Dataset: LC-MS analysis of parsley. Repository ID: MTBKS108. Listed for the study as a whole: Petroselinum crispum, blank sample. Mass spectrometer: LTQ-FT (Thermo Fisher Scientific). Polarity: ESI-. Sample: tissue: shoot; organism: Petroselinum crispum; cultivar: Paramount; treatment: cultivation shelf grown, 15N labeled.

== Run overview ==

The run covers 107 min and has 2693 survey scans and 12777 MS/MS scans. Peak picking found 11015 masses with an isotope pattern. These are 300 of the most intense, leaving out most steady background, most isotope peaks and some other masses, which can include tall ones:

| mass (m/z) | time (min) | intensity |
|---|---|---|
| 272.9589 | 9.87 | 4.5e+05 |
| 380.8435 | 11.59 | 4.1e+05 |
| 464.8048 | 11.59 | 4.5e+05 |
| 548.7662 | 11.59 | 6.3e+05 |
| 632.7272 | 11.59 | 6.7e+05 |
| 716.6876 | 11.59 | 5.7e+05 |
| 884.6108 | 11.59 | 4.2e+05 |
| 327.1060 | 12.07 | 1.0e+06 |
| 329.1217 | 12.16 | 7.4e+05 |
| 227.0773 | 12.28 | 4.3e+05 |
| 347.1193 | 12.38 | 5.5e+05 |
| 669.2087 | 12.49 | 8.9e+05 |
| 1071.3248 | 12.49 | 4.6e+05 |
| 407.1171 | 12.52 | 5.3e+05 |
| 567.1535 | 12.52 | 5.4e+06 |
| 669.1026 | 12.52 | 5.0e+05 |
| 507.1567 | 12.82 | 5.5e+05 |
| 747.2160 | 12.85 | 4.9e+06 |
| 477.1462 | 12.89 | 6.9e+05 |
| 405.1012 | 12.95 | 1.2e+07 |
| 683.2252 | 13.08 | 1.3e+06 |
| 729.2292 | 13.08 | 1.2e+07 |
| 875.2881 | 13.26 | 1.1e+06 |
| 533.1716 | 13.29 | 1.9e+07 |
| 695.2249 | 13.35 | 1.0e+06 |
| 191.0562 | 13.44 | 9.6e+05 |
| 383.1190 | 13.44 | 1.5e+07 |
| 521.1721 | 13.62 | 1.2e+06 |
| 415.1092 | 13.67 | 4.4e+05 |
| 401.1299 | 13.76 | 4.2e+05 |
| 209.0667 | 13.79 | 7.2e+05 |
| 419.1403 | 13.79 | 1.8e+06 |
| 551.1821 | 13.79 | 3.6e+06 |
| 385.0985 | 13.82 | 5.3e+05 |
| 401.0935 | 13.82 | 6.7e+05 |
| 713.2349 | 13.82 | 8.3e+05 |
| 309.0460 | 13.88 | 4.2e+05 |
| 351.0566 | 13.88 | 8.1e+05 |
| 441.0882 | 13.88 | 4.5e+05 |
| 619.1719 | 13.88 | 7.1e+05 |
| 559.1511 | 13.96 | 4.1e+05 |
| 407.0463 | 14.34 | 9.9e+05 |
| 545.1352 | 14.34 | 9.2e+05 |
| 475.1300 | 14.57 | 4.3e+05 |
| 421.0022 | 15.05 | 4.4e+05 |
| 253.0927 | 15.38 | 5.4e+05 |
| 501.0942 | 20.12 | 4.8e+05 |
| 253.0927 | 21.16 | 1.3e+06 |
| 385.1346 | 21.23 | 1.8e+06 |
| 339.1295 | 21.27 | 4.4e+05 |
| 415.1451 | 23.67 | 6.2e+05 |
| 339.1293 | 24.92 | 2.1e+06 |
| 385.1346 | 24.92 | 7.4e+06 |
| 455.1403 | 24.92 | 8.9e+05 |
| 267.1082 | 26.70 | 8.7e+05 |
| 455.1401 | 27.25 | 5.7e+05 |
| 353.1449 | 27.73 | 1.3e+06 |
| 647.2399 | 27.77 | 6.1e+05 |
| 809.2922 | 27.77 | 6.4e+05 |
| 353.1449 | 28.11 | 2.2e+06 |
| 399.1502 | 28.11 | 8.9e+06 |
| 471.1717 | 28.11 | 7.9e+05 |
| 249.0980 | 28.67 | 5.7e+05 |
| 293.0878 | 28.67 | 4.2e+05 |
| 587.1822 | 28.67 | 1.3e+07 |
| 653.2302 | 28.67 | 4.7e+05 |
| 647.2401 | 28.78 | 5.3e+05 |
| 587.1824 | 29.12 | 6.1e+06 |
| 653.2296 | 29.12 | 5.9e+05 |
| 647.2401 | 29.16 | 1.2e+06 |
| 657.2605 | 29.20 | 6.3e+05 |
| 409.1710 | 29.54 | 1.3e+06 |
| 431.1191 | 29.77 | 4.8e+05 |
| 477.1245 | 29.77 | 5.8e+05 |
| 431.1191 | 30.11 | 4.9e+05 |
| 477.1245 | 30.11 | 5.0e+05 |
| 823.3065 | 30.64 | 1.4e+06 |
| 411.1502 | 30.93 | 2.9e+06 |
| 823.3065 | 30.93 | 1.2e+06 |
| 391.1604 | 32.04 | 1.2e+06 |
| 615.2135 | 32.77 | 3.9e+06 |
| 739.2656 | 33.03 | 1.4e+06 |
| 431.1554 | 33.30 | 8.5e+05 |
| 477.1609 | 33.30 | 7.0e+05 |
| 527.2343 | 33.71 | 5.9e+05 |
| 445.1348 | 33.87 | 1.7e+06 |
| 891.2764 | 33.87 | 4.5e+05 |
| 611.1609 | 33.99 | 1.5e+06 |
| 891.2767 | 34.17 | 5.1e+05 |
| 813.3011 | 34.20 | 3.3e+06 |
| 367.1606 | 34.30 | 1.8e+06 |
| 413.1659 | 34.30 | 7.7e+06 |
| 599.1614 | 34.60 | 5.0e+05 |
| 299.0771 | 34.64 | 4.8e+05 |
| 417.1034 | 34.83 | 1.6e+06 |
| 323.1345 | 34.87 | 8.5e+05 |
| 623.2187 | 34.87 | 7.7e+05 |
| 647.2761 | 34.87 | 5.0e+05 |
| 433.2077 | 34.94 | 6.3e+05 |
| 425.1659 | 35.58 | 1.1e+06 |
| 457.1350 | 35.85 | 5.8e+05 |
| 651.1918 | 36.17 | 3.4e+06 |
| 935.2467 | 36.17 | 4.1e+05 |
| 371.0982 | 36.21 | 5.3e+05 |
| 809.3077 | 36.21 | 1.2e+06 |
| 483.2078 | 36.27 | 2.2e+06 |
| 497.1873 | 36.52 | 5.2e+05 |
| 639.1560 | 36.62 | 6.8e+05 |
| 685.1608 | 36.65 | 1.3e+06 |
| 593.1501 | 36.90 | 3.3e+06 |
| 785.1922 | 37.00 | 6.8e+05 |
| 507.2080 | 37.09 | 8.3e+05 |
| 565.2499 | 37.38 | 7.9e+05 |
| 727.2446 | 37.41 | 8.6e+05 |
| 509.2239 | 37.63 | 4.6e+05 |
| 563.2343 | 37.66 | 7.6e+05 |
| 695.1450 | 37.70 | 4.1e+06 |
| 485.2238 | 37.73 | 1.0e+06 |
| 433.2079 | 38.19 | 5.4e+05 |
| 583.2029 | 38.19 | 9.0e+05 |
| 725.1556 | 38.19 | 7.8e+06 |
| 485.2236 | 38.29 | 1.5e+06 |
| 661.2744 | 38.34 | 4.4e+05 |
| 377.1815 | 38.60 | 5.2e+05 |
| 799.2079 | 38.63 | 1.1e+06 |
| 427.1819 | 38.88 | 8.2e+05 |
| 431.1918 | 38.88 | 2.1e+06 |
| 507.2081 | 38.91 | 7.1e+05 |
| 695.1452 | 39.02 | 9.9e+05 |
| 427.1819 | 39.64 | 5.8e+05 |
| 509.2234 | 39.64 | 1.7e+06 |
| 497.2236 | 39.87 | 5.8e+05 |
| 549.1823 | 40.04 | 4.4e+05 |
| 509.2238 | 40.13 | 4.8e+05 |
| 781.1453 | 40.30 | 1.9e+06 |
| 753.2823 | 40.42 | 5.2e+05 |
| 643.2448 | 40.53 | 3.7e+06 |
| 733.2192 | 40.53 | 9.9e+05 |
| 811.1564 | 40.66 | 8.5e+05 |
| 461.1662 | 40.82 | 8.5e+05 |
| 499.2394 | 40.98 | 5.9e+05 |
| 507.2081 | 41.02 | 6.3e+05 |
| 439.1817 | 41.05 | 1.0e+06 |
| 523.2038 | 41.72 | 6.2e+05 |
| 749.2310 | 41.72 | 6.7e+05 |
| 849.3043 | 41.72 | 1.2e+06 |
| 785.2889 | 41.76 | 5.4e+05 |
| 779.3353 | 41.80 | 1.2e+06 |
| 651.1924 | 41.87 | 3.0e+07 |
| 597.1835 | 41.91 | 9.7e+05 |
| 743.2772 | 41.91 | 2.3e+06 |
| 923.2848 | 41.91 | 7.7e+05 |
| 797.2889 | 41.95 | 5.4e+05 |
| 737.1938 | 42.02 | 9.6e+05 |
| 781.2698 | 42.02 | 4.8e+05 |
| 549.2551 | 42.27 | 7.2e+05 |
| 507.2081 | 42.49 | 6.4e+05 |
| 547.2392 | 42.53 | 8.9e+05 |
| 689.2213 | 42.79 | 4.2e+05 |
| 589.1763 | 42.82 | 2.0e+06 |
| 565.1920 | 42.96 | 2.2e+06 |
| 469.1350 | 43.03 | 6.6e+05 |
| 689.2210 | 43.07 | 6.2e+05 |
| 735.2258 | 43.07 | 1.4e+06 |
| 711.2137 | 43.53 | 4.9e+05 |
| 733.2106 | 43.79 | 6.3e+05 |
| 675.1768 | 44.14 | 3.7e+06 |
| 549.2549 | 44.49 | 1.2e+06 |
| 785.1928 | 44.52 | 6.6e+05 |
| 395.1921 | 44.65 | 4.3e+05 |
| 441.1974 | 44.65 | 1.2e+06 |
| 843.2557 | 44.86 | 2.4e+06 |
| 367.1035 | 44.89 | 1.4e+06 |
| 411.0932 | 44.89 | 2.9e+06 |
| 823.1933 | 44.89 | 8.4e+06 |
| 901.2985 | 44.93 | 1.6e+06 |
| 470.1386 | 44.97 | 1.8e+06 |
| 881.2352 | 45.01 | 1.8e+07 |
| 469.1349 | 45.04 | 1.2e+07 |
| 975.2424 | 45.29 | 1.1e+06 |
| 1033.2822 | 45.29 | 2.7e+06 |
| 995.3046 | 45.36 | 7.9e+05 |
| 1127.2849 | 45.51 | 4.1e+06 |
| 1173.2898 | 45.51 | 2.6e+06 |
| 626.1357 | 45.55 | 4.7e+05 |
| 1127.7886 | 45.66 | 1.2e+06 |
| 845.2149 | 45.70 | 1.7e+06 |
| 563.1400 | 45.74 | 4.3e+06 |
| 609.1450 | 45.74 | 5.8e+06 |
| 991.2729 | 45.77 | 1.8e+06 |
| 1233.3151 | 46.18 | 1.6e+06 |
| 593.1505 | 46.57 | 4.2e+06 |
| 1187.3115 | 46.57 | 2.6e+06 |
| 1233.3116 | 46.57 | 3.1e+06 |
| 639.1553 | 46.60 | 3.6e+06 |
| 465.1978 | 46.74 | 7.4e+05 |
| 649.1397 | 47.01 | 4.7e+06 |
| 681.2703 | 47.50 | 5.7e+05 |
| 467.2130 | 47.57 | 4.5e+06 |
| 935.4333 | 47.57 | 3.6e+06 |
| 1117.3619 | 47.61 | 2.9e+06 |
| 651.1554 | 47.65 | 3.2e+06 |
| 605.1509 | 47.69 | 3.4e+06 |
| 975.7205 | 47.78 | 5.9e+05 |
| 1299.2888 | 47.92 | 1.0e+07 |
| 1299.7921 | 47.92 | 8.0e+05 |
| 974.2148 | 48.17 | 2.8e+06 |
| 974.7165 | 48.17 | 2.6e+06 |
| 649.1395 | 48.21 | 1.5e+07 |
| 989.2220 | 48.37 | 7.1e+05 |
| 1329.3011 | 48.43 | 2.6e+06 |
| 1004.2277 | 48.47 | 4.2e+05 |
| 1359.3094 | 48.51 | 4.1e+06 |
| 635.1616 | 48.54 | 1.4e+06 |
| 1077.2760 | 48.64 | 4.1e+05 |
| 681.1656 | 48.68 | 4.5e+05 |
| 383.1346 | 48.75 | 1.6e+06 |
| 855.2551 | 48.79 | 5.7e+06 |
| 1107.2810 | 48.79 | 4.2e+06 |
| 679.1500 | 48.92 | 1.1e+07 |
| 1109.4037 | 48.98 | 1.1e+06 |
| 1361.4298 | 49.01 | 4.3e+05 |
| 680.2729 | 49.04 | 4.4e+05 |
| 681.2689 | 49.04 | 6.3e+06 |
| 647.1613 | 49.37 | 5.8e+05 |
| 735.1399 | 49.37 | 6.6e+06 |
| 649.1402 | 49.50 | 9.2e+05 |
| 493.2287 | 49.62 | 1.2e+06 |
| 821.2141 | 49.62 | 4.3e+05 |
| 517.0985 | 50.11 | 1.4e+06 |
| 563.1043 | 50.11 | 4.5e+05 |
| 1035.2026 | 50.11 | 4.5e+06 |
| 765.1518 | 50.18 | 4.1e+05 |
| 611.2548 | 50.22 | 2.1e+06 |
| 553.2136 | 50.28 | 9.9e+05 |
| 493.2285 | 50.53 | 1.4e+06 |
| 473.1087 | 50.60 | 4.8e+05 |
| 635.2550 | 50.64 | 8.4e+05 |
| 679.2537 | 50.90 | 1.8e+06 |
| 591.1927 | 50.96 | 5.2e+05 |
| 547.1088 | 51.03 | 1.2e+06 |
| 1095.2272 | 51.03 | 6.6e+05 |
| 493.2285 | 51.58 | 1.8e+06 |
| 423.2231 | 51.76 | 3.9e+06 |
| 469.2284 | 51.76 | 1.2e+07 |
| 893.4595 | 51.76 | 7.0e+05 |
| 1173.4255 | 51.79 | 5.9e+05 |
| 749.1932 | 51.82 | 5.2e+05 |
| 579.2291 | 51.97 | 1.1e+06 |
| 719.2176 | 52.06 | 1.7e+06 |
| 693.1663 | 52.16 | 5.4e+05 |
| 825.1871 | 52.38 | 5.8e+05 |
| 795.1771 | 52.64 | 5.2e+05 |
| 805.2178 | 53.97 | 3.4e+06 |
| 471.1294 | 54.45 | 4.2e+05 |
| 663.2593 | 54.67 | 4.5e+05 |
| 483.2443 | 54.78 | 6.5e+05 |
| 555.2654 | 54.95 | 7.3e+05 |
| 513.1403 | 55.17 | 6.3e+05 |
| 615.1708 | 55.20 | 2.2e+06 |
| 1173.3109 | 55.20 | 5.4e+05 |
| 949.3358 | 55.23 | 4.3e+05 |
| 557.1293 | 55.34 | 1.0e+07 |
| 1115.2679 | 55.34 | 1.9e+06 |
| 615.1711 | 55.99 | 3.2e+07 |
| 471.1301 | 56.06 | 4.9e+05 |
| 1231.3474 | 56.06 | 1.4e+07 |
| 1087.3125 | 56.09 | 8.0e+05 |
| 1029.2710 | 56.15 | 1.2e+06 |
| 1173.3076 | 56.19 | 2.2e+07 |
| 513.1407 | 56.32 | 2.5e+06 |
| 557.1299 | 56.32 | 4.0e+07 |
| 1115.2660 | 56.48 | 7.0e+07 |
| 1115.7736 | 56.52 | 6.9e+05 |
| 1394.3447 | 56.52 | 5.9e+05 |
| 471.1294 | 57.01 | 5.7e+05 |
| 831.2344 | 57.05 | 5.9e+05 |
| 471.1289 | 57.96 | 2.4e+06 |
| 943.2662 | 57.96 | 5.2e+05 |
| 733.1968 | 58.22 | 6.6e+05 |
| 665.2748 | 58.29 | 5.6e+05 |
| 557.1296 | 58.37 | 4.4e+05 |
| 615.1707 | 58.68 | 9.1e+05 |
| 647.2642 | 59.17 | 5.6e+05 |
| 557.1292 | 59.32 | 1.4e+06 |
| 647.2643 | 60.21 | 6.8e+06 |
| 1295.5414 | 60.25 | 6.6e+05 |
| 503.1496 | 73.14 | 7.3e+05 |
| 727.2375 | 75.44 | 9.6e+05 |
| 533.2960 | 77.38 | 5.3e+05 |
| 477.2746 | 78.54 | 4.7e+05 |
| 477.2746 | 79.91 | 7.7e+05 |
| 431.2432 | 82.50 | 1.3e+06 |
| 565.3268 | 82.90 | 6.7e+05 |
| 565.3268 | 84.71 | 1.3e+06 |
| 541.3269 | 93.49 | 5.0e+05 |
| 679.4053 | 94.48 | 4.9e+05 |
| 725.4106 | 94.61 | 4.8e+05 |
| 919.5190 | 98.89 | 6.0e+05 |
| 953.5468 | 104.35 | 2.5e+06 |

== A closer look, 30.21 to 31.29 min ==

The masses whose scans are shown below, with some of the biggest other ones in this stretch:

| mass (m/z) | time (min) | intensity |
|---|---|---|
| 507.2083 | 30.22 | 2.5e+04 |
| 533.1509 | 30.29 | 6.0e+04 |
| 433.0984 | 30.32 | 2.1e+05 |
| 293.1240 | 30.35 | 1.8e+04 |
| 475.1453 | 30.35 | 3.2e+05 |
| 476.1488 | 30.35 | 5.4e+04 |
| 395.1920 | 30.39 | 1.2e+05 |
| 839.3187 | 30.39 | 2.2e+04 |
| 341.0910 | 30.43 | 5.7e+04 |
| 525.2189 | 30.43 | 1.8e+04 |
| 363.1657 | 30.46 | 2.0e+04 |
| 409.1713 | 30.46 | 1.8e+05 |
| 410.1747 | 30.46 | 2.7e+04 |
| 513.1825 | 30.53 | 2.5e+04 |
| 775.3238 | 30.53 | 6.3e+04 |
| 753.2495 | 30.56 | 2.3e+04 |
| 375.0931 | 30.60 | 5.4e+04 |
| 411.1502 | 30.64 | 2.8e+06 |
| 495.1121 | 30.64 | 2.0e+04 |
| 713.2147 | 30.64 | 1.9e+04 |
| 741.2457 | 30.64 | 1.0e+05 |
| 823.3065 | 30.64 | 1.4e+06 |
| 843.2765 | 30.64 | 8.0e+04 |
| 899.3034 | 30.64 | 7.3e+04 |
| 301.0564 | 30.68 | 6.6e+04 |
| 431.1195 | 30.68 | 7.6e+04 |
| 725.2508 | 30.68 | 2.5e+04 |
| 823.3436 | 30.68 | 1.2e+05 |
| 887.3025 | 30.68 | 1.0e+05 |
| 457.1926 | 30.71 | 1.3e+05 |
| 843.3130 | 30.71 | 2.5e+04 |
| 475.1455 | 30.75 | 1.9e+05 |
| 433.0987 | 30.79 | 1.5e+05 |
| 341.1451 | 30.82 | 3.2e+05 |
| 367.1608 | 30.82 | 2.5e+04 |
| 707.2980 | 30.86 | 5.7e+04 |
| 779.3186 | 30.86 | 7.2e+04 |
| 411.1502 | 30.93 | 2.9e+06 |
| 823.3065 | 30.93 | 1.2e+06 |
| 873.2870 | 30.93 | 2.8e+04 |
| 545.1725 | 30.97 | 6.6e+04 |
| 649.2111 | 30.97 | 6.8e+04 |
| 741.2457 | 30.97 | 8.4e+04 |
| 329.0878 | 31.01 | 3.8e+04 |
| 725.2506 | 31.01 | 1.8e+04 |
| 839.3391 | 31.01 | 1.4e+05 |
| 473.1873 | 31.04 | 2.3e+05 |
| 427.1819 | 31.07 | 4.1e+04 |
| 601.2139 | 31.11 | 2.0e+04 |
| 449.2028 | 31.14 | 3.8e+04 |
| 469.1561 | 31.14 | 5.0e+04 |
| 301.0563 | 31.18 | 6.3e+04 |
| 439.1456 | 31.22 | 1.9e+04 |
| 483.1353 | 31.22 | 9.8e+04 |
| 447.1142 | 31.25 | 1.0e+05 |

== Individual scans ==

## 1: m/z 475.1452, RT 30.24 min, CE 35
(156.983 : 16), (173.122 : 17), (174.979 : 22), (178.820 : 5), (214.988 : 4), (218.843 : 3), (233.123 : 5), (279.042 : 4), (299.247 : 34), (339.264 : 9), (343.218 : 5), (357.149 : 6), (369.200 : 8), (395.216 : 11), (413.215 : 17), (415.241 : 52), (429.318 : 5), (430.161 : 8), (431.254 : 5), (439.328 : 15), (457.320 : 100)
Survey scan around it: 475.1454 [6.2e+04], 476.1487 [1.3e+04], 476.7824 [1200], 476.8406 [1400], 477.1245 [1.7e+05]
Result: Ion formula C20H27O13-; adduct and structure open. A better scan would help confirm this. Some main peaks are unassigned, so the spectrum may be mixed.

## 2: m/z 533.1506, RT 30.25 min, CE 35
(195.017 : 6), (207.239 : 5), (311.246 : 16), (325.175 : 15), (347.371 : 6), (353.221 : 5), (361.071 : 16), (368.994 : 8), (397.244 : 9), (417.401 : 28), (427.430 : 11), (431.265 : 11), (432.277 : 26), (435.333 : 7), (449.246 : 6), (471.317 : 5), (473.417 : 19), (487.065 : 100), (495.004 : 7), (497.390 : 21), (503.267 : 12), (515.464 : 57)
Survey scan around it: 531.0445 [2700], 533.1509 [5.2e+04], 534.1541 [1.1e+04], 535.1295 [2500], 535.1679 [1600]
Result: Best ion formula, uncertain: C22H29O15-. Some main peaks are unassigned, so the spectrum may be mixed.

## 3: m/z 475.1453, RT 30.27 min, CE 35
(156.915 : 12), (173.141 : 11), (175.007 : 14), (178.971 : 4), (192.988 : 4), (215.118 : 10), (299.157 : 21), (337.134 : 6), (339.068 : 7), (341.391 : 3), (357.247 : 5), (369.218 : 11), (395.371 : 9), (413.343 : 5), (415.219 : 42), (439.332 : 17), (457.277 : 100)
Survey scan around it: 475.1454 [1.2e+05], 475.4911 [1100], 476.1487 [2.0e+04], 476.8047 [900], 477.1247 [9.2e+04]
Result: Ion formula C20H27O13-; adduct and structure open. A better scan would help confirm this. Some main peaks are unassigned, so the spectrum may be mixed.

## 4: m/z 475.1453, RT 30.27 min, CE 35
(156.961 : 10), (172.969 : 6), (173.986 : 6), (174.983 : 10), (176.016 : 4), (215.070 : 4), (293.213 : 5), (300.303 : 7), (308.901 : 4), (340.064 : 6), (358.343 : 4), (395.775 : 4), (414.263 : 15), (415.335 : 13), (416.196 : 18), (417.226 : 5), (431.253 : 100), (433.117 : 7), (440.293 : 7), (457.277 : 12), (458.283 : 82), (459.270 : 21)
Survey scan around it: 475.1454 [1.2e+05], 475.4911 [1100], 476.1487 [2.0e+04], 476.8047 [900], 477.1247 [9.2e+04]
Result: Ion formula C20H27O13-; adduct and structure open. A better scan would help confirm this. Some main peaks are unassigned, so the spectrum may be mixed.

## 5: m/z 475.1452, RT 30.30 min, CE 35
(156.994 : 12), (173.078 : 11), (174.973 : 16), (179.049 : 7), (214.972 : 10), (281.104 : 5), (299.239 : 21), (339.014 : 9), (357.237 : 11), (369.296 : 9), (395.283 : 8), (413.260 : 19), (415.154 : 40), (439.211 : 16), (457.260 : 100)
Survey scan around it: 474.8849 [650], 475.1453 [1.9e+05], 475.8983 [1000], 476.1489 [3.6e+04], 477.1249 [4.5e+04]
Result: Ion formula C20H27O13-; adduct and structure open. A better scan would help confirm this. Some main peaks are unassigned, so the spectrum may be mixed.

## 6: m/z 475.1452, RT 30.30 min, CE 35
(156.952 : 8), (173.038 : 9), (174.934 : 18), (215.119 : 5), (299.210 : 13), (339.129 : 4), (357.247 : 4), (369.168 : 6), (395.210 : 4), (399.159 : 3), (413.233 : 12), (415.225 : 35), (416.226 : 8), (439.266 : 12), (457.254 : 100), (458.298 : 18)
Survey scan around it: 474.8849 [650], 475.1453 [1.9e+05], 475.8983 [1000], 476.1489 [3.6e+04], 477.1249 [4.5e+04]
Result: Ion formula C20H27O13-; adduct and structure open. A better scan would help confirm this. Some main peaks are unassigned, so the spectrum may be mixed.

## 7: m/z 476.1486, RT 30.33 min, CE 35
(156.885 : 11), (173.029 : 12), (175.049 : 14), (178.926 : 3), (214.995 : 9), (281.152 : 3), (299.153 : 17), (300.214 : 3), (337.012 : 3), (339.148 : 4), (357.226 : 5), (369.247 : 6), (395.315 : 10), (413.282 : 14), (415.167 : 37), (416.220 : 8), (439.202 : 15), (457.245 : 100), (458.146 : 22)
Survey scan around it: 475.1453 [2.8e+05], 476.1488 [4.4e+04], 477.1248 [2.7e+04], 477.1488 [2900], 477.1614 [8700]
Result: Best ion formula, uncertain: C20H27O13-. What was isolated is the M+1 isotope of that ion.

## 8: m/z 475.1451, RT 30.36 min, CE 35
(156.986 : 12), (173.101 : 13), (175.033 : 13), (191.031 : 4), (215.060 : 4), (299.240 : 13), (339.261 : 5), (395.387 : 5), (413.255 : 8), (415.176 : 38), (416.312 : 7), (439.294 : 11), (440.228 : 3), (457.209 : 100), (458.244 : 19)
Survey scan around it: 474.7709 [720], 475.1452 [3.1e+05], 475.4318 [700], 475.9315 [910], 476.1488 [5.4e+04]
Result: Ion formula C20H27O13-; adduct and structure open. A better scan would help confirm this. Some main peaks are unassigned, so the spectrum may be mixed.

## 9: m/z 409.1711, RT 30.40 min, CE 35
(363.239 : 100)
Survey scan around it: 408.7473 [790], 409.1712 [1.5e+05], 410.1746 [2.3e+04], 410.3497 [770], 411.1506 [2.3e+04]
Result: Best ion formula, uncertain: C17H29O11-. A better scan would help confirm this. Some main peaks are unassigned, so the spectrum may be mixed.

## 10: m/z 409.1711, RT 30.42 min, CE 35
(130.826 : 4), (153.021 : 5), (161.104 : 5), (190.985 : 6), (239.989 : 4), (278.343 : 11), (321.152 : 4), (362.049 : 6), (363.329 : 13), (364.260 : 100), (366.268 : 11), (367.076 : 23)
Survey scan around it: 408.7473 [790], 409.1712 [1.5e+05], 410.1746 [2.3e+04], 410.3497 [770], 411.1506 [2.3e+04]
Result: Best ion formula, uncertain: C17H29O11-. A better scan would help confirm this. Some main peaks are unassigned, so the spectrum may be mixed.

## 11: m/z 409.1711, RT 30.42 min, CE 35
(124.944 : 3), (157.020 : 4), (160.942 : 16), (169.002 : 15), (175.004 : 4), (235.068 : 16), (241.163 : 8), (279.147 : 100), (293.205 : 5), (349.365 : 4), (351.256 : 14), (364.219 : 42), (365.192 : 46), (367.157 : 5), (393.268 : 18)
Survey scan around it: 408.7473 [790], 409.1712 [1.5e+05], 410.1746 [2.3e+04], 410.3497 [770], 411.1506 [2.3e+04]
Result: Best ion formula, uncertain: C17H29O11-. A better scan would help confirm this. Some main peaks are unassigned, so the spectrum may be mixed.

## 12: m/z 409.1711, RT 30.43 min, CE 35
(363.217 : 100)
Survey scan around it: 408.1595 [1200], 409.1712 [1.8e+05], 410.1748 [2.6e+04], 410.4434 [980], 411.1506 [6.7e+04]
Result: Best ion formula, uncertain: C17H29O11-. A better scan would help confirm this. Some main peaks are unassigned, so the spectrum may be mixed.

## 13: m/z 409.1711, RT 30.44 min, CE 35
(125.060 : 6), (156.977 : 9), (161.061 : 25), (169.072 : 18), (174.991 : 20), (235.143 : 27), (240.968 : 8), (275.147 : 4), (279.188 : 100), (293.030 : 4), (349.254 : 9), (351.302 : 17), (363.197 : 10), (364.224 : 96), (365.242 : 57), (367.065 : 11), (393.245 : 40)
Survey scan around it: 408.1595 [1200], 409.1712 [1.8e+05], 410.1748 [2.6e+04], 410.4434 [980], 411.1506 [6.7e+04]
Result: Best ion formula, uncertain: C17H29O11-. A better scan would help confirm this. Some main peaks are unassigned, so the spectrum may be mixed.

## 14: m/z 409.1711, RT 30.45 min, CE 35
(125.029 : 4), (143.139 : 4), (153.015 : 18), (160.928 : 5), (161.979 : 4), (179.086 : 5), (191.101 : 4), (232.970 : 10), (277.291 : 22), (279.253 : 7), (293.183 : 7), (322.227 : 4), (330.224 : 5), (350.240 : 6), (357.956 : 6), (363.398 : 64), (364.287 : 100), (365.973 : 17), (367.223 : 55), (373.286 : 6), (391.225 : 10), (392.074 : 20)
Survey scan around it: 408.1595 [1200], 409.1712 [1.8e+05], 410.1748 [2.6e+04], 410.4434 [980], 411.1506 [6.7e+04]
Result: Best ion formula, uncertain: C17H29O11-. A better scan would help confirm this. Some main peaks are unassigned, so the spectrum may be mixed.

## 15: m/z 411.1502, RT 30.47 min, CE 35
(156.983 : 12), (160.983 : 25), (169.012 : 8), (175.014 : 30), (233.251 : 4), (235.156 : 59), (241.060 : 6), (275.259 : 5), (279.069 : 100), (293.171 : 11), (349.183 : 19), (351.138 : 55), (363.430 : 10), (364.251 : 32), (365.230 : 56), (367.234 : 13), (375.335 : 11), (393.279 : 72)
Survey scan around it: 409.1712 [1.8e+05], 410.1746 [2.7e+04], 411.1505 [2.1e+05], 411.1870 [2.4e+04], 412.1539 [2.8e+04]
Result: Best ion formula, uncertain: C16H27O12-. Some main peaks are unassigned, so the spectrum may be mixed.

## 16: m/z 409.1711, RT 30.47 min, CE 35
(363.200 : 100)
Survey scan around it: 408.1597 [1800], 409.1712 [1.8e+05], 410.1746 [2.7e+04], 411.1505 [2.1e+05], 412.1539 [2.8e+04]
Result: Best ion formula, uncertain: C17H29O11-. A better scan would help confirm this. Some main peaks are unassigned, so the spectrum may be mixed.

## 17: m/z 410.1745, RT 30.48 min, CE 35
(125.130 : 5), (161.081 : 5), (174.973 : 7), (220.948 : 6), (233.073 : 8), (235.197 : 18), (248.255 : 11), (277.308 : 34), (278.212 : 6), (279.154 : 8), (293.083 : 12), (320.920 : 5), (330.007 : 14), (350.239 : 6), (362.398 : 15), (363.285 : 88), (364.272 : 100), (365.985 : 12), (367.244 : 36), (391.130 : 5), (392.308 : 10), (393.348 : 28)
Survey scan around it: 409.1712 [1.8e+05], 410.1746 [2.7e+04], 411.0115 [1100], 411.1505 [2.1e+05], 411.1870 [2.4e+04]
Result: Best ion formula, uncertain: C17H29O11-. What was isolated is the M+1 isotope of that ion.

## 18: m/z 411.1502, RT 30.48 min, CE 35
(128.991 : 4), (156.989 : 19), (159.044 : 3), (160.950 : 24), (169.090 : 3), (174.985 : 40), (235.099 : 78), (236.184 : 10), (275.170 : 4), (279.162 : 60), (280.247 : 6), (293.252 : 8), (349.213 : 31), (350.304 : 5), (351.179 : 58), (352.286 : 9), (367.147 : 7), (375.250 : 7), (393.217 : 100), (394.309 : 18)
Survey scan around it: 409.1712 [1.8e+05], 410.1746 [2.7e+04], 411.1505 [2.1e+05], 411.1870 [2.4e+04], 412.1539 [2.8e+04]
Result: Ion formula C16H27O12-; adduct and structure open. A better scan would help confirm this. Some main peaks are unassigned, so the spectrum may be mixed.

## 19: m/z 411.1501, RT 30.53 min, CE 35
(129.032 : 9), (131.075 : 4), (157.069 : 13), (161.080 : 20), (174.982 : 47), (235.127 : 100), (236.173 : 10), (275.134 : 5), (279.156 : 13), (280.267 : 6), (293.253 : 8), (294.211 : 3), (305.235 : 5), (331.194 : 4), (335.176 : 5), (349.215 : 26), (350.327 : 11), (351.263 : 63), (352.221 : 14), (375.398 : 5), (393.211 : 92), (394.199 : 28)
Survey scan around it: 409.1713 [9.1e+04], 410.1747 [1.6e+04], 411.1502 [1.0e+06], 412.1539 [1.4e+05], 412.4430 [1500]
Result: Ion formula C16H27O12-; adduct and structure open. A better scan would help confirm this. Some main peaks are unassigned, so the spectrum may be mixed.

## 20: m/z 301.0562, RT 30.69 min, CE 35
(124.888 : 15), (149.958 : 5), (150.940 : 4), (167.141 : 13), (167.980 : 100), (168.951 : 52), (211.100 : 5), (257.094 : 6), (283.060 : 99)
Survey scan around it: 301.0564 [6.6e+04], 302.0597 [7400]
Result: Ion formula C12H13O9-; adduct and structure open. A better scan would help confirm this. Some main peaks are unassigned, so the spectrum may be mixed.

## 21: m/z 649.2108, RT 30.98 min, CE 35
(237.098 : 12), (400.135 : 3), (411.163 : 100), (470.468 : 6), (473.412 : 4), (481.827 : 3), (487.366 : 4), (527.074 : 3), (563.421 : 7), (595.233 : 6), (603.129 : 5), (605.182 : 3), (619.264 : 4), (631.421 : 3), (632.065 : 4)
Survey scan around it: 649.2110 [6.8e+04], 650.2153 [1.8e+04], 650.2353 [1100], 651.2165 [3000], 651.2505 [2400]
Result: No annotation.

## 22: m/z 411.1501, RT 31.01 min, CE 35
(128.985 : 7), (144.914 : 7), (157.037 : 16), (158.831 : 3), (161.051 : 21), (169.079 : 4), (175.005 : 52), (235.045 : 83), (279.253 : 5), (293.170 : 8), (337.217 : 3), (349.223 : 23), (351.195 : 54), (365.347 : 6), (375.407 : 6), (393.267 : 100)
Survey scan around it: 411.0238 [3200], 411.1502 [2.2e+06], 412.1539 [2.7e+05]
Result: Ion formula C16H27O12-; adduct and structure open. A better scan would help confirm this. Some main peaks are unassigned, so the spectrum may be mixed.

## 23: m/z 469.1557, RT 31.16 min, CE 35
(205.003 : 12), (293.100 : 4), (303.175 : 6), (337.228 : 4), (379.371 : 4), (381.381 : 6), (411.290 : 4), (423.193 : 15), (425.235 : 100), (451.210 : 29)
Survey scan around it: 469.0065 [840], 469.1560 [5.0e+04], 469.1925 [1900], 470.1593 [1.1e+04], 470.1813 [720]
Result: Best ion formula, uncertain: C18H29O14-. A better scan would help confirm this. Some main peaks are unassigned, so the spectrum may be mixed.

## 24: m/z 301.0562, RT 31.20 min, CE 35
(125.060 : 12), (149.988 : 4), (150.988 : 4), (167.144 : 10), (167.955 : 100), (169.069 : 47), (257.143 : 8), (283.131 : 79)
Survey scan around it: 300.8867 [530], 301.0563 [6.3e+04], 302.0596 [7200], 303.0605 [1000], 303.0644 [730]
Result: Likely inorganic or metal-containing ion. A better scan would help confirm this.

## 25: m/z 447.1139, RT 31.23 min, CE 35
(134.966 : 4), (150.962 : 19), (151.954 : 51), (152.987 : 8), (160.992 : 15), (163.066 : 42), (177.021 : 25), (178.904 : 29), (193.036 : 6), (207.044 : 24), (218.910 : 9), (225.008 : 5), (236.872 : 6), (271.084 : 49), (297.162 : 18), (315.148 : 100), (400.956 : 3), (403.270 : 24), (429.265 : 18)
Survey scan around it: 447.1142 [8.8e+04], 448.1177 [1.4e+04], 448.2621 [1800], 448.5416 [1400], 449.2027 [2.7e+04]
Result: Ion formula C18H23O13-; adduct and structure open. A better scan would help confirm this.

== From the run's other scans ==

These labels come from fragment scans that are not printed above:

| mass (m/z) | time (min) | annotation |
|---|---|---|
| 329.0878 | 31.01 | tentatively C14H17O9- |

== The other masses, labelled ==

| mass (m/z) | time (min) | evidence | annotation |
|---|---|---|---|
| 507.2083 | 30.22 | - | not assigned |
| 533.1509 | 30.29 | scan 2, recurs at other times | tentatively C22H29O15- (the spectrum may be mixed) (perhaps background, or a peak's tail) |
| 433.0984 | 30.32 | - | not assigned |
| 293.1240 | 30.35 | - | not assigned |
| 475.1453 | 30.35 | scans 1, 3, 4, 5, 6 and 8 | probably C20H27O13- (the spectrum may be mixed) |
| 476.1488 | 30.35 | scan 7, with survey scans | probably an isotope peak of 475.1453 |
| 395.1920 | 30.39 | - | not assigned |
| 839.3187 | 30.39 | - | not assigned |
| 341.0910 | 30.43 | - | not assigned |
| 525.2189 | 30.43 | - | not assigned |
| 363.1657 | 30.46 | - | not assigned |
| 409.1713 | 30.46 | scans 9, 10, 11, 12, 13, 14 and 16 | tentatively C17H29O11- (the spectrum may be mixed) |
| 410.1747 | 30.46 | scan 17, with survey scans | probably an isotope peak of 409.1713 |
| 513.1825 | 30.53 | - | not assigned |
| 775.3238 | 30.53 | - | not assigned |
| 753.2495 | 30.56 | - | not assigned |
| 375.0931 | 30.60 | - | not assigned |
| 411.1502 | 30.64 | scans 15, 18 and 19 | tentatively C16H27O12- (the spectrum may be mixed) |
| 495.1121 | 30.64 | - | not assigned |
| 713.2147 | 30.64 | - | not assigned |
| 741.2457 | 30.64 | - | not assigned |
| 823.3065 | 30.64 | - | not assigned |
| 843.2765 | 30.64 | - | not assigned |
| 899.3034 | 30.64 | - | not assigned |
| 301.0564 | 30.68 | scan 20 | probably C12H13O9- (the spectrum may be mixed) |
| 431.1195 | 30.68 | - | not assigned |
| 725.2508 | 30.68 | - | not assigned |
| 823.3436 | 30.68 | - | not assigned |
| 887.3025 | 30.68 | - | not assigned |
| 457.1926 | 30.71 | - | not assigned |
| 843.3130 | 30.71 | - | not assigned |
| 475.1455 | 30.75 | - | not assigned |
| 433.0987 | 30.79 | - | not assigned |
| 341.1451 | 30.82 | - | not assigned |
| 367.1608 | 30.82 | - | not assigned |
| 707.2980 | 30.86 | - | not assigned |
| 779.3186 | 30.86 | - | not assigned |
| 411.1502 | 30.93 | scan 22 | probably C16H27O12- (the spectrum may be mixed) |
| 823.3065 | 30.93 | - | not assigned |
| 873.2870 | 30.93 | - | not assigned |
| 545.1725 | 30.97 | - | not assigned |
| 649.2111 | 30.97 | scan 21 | not assigned |
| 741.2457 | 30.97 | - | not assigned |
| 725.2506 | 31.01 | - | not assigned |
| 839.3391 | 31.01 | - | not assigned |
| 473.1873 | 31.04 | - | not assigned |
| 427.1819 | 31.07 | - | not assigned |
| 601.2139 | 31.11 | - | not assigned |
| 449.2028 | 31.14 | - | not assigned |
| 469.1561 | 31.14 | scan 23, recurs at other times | tentatively C18H29O14- (the spectrum may be mixed) (perhaps background, or a peak's tail) |
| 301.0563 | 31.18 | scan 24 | probably an inorganic or metal-containing ion |
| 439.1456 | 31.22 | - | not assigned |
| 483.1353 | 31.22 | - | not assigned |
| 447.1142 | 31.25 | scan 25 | probably C18H23O13- |